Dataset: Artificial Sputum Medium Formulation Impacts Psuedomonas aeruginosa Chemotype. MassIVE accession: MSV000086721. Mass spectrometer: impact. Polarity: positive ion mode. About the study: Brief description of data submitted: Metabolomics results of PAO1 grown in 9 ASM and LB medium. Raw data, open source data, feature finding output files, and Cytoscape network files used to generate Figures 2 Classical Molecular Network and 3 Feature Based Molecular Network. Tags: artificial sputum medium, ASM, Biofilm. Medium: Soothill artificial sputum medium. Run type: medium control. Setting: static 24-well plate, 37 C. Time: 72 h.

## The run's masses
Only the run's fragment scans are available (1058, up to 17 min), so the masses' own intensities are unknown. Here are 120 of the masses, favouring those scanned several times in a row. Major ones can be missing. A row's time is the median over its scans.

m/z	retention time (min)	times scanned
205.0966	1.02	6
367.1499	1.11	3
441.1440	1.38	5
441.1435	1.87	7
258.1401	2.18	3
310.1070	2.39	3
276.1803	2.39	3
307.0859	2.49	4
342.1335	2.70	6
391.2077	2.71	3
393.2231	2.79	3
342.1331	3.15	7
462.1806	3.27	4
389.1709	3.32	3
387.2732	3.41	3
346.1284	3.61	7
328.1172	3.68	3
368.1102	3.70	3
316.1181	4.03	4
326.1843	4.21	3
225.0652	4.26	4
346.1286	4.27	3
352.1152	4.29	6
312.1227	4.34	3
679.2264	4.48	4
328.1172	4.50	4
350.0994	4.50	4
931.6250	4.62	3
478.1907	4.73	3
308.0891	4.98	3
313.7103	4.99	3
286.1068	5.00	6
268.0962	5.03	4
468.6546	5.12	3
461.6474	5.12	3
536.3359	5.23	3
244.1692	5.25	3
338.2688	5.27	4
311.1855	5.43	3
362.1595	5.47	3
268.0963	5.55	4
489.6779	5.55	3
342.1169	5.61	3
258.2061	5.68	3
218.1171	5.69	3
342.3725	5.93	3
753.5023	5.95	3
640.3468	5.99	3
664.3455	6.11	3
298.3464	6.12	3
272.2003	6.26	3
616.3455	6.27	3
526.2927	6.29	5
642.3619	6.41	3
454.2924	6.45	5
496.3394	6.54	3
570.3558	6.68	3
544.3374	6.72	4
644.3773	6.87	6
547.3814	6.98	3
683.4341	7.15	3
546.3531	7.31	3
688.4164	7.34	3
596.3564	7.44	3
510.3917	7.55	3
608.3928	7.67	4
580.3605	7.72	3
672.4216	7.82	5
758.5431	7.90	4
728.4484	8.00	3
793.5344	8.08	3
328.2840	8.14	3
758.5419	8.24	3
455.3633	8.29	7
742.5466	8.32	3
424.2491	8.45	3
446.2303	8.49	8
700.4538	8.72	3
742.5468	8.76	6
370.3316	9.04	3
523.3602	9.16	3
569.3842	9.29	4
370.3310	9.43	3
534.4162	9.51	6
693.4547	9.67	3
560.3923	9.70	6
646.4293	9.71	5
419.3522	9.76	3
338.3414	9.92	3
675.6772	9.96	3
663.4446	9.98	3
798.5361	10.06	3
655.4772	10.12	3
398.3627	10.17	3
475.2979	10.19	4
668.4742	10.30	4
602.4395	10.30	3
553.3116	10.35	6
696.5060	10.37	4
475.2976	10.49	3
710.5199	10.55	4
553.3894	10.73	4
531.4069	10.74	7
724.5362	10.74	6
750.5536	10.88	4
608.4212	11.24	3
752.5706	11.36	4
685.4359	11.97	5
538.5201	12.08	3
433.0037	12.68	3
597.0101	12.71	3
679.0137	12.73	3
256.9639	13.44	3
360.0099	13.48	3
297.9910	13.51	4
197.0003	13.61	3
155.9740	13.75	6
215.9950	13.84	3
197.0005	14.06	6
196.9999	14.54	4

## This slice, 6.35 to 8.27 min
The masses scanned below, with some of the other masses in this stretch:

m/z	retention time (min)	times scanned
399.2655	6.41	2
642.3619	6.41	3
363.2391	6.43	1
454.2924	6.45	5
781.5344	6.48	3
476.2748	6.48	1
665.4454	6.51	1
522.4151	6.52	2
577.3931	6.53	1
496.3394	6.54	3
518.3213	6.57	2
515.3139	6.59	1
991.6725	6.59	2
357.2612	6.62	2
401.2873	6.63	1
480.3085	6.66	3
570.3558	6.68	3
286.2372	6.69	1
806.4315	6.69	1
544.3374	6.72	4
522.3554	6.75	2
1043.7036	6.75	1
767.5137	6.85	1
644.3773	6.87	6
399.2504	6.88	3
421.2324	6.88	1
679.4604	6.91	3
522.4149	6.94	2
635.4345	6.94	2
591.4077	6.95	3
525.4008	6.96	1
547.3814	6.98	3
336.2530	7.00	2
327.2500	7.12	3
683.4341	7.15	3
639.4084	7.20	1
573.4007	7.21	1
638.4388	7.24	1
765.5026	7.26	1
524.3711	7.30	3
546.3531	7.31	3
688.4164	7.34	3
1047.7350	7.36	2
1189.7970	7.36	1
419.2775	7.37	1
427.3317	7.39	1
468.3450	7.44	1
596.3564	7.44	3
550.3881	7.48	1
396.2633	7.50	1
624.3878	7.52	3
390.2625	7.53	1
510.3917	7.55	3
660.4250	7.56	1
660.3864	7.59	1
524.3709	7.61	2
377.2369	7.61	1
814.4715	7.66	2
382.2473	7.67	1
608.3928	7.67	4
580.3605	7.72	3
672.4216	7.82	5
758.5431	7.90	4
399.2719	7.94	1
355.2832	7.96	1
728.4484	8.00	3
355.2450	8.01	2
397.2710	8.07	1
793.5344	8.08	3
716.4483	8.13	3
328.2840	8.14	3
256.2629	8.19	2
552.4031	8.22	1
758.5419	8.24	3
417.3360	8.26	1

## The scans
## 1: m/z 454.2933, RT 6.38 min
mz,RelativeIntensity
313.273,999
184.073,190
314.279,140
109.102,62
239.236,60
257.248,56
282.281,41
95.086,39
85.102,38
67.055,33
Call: The ion is C21H45NO7P+. Estimated probability 0.98.
Assigned peaks:
109.102: C8H13+
239.236: C16H31O+
257.248: C16H33O2+
313.273: C19H37O3+

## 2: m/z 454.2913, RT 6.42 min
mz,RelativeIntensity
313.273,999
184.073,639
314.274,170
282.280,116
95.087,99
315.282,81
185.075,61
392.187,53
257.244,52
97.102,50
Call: The ion is C21H45NO7P+. Estimated probability 0.97. Likely class: Glycerophospholipids.
Assigned peaks:
97.102: C7H13+
282.280: C18H36NO+
313.273: C19H37O3+

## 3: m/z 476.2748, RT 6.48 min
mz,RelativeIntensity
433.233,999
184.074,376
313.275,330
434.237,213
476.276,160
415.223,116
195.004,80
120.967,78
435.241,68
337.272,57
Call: A weak lead: LPE 16:0, C21H44NO7P, [M+Na]+. Estimated probability 0.58.
Assigned peaks:
313.275: C19H37O3+
337.272: C19H38NaO3+
415.223: C19H37NaO6P+ (C2H7NO lost)
433.233: C19H39NaO7P+ (C2H5N lost)
476.276: precursor

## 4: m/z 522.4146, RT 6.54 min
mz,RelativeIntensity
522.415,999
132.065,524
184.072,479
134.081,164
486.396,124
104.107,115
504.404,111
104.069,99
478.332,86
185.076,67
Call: Precursor loses H2O to 504.404. By mass alone: 134.081 C5H12NO3+, 104.107 C5H14NO+. Often a marker: 104.107 (choline); isomers are possible.

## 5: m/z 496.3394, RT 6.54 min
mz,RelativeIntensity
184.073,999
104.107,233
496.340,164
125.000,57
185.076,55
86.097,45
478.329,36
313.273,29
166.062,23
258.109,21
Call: lysophosphatidylcholine; LPC 16:0; C24H50NO7P; [M+H]+.
Assigned peaks:
86.097: C5H12N+
104.107: C5H14NO+
125.000: C2H6O4P+
496.340: precursor

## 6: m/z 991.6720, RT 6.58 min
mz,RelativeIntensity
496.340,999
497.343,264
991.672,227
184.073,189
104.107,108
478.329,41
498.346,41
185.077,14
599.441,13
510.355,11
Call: Comes out with scan 5, and together they fit one molecule, C24H50NO7P, as [M+H]+ there and [2M+H]+ here. The ion is then C48H101N2O14P2+.
Assigned peaks:
104.107: C5H14NO+
991.672: precursor

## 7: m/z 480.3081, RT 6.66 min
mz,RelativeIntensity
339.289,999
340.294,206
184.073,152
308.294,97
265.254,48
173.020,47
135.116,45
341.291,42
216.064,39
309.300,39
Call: The ion is C23H47NO7P+. Estimated probability 1.00.
Assigned peaks:
135.116: C10H15+
173.020: C3H10O6P+
265.254: C18H33O+
308.294: C20H38NO+
339.289: C21H39O3+

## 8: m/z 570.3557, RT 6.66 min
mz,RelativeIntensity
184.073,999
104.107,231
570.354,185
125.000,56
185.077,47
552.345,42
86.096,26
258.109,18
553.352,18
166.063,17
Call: Level 3: LPC 22:5 | C30H52NO7P | [M+H]+.
Assigned peaks:
104.107: C5H14NO+
125.000: C2H6O4P+
552.345: C30H51NO6P+ (H2O lost)
570.354: precursor

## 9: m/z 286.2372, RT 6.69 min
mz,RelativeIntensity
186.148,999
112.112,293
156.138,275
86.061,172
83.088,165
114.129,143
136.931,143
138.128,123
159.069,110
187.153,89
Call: Ion C16H32NO3+, likely [M+H]+ of C16H31NO3; structure open. Estimated probability 0.95.
Assigned peaks:
112.112: C7H14N+
138.128: C9H16N+
156.138: C9H18NO+
186.148: C10H20NO2+

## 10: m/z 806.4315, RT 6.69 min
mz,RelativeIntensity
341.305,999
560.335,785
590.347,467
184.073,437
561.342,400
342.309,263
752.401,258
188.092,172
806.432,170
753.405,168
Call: Precursor loses 3 H2O to 752.401.

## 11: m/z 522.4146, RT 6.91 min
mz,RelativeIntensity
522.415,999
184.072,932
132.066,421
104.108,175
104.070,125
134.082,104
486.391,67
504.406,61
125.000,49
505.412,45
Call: By mass alone: 134.082 C5H12NO3+, 132.066 C5H10NO3+, 104.070 C4H10NO2+.

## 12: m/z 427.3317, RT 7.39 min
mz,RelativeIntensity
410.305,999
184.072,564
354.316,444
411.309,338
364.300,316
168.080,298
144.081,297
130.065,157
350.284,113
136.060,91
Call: Precursor loses NH3 to 410.305. By mass alone: 144.081 C10H10N+, 130.065 C9H8N+. Often a marker: 130.065 (indole methylene); isomers are possible.

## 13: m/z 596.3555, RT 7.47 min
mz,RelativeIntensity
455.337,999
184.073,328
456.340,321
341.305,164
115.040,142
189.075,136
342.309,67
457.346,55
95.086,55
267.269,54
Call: The ion is C28H55NO10P+. Estimated probability 0.98. Likely class: Glycerophospholipids.
Assigned peaks:
95.086: C7H11+
115.040: C5H7O3+
189.075: C8H13O5+
267.269: C18H35O+
341.305: C21H41O3+
455.337: C26H47O6+

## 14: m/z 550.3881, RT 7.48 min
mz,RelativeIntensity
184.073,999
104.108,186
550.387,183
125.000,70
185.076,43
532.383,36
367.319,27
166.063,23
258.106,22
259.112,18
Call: Level 3: LPC 20:1 | C28H56NO7P | [M+H]+.
Assigned peaks:
104.108: C5H14NO+
125.000: C2H6O4P+
550.387: precursor

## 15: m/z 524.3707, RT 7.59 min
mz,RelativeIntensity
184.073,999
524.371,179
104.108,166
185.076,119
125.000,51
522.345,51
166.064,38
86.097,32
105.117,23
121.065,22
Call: Fragments are those of a lysophosphatidylcholine. Mass fits LPC 18:0, C26H54NO7P, as [M+H]+.
Assigned peaks:
104.108: C5H14NO+
125.000: C2H6O4P+
524.371: precursor

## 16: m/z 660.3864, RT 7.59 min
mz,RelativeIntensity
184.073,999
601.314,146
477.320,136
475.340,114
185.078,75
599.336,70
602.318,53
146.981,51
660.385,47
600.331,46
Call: Ion formula probably C31H60NNaO10P+. Estimated probability 0.54.
Assigned peaks:
146.981: C2H5NaO4P+
601.314: C28H51NaO10P+ (C3H9N lost)
660.385: precursor

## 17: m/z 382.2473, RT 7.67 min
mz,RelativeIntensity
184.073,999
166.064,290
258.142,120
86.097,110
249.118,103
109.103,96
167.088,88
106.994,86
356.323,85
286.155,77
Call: By mass alone: 86.097 C5H12N+.

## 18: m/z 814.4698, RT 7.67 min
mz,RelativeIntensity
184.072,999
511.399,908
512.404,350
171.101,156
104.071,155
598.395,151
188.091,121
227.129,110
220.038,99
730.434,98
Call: By mass alone: 104.071 C4H10NO2+.

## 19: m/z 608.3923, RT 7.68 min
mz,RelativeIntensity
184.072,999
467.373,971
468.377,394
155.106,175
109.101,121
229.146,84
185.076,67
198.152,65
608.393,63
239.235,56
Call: The ion is C30H59NO9P+. Estimated probability 1.00.
Assigned peaks:
109.101: C8H13+
155.106: C9H15O2+
467.373: C28H51O5+
608.393: precursor

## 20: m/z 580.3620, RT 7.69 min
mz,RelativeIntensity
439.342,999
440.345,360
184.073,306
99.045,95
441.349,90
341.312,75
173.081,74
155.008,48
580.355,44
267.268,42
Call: The ion is C28H55NO9P+. Estimated probability 0.98.
Assigned peaks:
99.045: C5H7O2+
173.081: C8H13O4+
267.268: C18H35O+
439.342: C26H47O5+
580.355: precursor

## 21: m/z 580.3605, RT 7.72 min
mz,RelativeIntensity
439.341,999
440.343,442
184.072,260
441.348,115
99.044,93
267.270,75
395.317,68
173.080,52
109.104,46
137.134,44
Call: The ion is C28H55NO9P+. Estimated probability 0.98.
Assigned peaks:
99.044: C5H7O2+
173.080: C8H13O4+
267.270: C18H35O+
395.317: C24H43O4+
439.341: C26H47O5+

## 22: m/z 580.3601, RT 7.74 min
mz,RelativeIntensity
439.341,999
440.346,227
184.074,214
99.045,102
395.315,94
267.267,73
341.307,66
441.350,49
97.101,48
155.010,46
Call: The ion is C28H55NO9P+. Estimated probability 0.98. Likely class: Glycerophospholipids.
Assigned peaks:
97.101: C7H13+
99.045: C5H7O2+
155.010: C3H8O5P+
267.267: C18H35O+
341.307: C21H41O3+
395.315: C24H43O4+
439.341: C26H47O5+

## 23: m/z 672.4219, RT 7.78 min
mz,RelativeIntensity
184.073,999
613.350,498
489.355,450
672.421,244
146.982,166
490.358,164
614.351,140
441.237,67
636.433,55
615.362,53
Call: The ion is C33H64NNaO9P+. Estimated probability 0.99. Likely class: Glycerophospholipids.
Assigned peaks:
146.982: C2H5NaO4P+
441.237: C21H39NaO6P+
613.350: C30H55NaO9P+ (C3H9N lost)
615.362: C30H57NaO9P+ (C3H7N lost)

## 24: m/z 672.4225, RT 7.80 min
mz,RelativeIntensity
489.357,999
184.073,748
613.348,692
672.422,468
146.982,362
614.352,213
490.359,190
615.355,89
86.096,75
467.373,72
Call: Lipid PC 25:1;O (C33H64NO9P, [M+Na]+); chains and positions are not fixed. Estimated probability 0.96.
Assigned peaks:
86.096: C5H12N+
146.982: C2H5NaO4P+
613.348: C30H55NaO9P+ (C3H9N lost)
672.422: precursor

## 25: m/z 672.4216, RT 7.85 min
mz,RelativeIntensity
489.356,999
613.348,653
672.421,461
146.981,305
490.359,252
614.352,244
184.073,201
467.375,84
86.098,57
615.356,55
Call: Lipid PC 25:1;O (C33H64NO9P, [M+Na]+); chains and positions are not fixed. Estimated probability 0.98.
Assigned peaks:
146.981: C2H5NaO4P+
613.348: C30H55NaO9P+ (C3H9N lost)
672.421: precursor

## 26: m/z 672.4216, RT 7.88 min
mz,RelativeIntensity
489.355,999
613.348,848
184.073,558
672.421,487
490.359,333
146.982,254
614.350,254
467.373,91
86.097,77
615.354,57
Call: Lipid PC 25:1;O (C33H64NO9P, [M+Na]+); chains and positions are not fixed. Estimated probability 0.98.
Assigned peaks:
86.097: C5H12N+
146.982: C2H5NaO4P+
467.373: C28H51O5+
489.355: C28H50NaO5+
613.348: C30H55NaO9P+ (C3H9N lost)

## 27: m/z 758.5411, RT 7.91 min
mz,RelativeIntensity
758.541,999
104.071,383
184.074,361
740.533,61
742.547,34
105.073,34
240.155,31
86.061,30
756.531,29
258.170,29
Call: Precursor loses H2O to 740.533. By mass alone: 104.071 C4H10NO2+.

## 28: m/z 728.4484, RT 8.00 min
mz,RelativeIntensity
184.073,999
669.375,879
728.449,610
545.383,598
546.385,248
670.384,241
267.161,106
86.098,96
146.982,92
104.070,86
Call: Ion formula probably C36H68NNaO10P+. Estimated probability 0.79.
Assigned peaks:
104.070: C4H10NO2+
146.982: C2H5NaO4P+
267.161: C18H21NO+•
669.375: C33H59NaO10P+ (C3H9N lost)
670.384: C33H60NaO10P+•
728.449: precursor

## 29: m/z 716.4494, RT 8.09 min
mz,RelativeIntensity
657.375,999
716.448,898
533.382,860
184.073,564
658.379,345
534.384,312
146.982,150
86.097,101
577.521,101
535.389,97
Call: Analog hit: PC 21:1;O2 | [M+Na]+ | delta +84.0939 | +C6H12. 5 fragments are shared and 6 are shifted. That gives C35H68NO10P ([M+Na]+). Treat the relationship as a lead only.
Assigned peaks:
86.097: C5H12N+
146.982: C2H5NaO4P+
657.375: C32H59NaO10P+ (C3H9N lost)
716.448: precursor

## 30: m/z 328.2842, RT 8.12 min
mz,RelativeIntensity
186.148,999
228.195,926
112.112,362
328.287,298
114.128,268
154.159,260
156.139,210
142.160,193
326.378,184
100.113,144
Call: The ion is C19H38NO3+. Estimated probability 0.91.
Assigned peaks:
112.112: C7H14N+
114.128: C7H16N+
142.160: C9H20N+
154.159: C10H20N+
156.139: C9H18NO+
186.148: C10H20NO2+
228.195: C13H26NO2+
328.287: precursor

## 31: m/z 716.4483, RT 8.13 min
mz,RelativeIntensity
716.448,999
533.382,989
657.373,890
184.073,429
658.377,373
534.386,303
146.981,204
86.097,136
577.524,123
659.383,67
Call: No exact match. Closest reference: PC 21:1;O2 ([M+Na]+ 632.3534), shifted by +84.0939 (+C6H12). 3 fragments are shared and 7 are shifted. So [M+Na]+ of C35H68NO10P. Suggests C6H12 more (longer chain). The formula is firmer than the structure.
Assigned peaks:
86.097: C5H12N+
146.981: C2H5NaO4P+
657.373: C32H59NaO10P+ (C3H9N lost)
716.448: precursor

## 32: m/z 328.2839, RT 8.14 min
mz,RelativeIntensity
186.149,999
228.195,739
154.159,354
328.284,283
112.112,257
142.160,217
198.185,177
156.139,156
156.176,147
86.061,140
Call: The ion is C19H38NO3+. Estimated probability 0.91.
Assigned peaks:
112.112: C7H14N+
142.160: C9H20N+
154.159: C10H20N+
156.139: C9H18NO+
156.176: C10H22N+
186.149: C10H20NO2+
198.185: C12H24NO+
228.195: C13H26NO2+
328.284: precursor

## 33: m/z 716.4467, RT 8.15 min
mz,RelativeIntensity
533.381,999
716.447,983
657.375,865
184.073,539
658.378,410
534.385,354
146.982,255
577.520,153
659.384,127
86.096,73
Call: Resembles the [M+Na]+ spectrum of PC 21:1;O2 (m/z 632.3534); the precursor differs by +C6H12. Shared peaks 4, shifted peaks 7. So [M+Na]+ of C35H68NO10P. The link is tentative.
Assigned peaks:
86.096: C5H12N+
146.982: C2H5NaO4P+
533.381: C30H54NaO6+
657.375: C32H59NaO10P+ (C3H9N lost)
716.447: precursor

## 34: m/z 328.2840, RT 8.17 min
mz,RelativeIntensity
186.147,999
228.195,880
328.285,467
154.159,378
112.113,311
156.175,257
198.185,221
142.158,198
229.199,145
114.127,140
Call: The ion is C19H38NO3+. Estimated probability 0.91.
Assigned peaks:
112.113: C7H14N+
142.158: C9H20N+
154.159: C10H20N+
156.175: C10H22N+
198.185: C12H24NO+
228.195: C13H26NO2+
328.285: precursor

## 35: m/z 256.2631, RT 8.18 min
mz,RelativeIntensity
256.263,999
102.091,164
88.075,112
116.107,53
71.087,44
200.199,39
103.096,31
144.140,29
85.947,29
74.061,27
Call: Ion C16H34NO+, likely [M+H]+ of C16H33NO; structure open.

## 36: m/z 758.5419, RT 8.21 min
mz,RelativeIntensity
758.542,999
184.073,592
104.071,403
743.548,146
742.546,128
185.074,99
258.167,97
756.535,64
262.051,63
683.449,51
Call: By mass alone: 104.071 C4H10NO2+.

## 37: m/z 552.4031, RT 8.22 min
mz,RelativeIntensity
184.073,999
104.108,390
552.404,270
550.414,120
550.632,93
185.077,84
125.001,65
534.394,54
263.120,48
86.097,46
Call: lysophosphatidylcholine; LPC 20:0; C28H58NO7P; [M+H]+.
Assigned peaks:
86.097: C5H12N+
104.108: C5H14NO+
534.394: C28H57NO6P+ (H2O lost)
552.404: precursor

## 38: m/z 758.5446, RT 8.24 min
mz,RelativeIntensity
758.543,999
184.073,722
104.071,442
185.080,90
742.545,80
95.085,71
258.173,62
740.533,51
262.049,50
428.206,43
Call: By mass alone: 104.071 C4H10NO2+, 95.085 C7H11+.

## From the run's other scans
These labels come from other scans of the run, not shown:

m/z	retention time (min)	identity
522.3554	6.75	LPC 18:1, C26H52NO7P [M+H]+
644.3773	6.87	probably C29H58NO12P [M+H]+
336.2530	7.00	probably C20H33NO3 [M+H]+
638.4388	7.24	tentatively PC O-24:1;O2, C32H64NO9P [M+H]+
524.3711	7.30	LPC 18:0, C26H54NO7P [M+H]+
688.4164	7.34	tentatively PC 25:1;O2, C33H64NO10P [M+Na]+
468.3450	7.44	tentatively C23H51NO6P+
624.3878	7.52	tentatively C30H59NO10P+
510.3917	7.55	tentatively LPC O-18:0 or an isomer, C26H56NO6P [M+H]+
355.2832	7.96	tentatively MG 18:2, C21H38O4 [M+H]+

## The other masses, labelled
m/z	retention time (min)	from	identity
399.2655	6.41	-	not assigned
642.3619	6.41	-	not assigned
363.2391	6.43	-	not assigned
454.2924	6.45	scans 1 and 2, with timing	probably [M+H]+ of the molecule that gives 476.2748 (tentatively LPE 16:0)
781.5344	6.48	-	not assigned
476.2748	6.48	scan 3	tentatively LPE 16:0, C21H44NO7P [M+Na]+
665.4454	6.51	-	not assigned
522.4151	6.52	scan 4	not assigned
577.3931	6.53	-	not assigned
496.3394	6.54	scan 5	LPC 16:0, C24H50NO7P [M+H]+
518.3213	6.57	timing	probably [M+Na]+ of the molecule that gives 496.3394 (LPC 16:0)
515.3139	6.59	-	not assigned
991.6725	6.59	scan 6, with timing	probably [2M+H]+ of the molecule that gives 496.3394 (LPC 16:0)
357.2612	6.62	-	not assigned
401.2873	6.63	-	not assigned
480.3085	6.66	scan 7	C23H47NO7P+
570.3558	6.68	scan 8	LPC 22:5, C30H52NO7P [M+H]+
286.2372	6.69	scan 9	probably C16H31NO3 [M+H]+
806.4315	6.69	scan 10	not assigned
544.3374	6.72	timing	probably [M+Na]+ of the molecule that gives 522.3554 (LPC 18:1)
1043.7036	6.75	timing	probably [2M+H]+ of the molecule that gives 522.3554 (LPC 18:1)
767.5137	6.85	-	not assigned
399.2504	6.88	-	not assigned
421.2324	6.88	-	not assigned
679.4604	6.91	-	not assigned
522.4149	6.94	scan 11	not assigned
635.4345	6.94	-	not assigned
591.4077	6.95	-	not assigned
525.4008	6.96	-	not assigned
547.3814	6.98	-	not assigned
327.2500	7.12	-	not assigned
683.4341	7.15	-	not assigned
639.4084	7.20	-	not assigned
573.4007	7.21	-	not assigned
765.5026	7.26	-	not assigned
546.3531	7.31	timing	probably [M+Na]+ of the molecule that gives 524.3711 (LPC 18:0)
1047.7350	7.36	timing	probably [2M+H]+ of the molecule that gives 524.3711 (LPC 18:0)
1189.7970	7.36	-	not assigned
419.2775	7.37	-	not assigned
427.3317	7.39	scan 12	not assigned
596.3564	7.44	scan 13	C28H55NO10P+
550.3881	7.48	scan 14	LPC 20:1, C28H56NO7P [M+H]+
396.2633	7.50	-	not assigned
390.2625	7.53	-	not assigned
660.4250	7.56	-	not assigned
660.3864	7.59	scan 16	tentatively C31H60NNaO10P+
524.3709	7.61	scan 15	LPC 18:0, C26H54NO7P [M+H]+
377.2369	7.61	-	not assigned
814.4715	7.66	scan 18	not assigned
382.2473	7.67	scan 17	not assigned
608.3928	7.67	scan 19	C30H59NO9P+
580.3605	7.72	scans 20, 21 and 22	C28H55NO9P+
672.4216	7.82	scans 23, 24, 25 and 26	PC 25:1;O, C33H64NO9P [M+Na]+
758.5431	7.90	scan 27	not assigned
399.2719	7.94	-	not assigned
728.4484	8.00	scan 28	tentatively C36H68NNaO10P+
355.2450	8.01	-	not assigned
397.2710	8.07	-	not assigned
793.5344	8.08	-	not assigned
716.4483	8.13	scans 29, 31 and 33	probably C35H68NO10P [M+Na]+
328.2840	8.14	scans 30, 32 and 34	C19H38NO3+
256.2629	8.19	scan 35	probably C16H33NO [M+H]+
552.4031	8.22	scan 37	LPC 20:0, C28H58NO7P [M+H]+
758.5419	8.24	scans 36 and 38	not assigned
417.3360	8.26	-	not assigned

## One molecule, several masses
- At 6.48 min, 2 masses probably come from one molecule, tentatively LPE 16:0 (C21H44NO7P): 476.2748 [M+Na]+ and 454.2924 [M+H]+.
- At 6.54 min, 3 masses probably come from one molecule, LPC 16:0 (C24H50NO7P): 496.3394 [M+H]+, 518.3213 [M+Na]+ and 991.6725 [2M+H]+.
- At 6.75 min, 3 masses probably come from one molecule, LPC 18:1 (C26H52NO7P): 522.3554 [M+H]+, 544.3374 [M+Na]+ and 1043.7036 [2M+H]+.
- At 7.30 min, 3 masses probably come from one molecule, LPC 18:0 (C26H54NO7P): 524.3711 [M+H]+, 546.3531 [M+Na]+ and 1047.7350 [2M+H]+.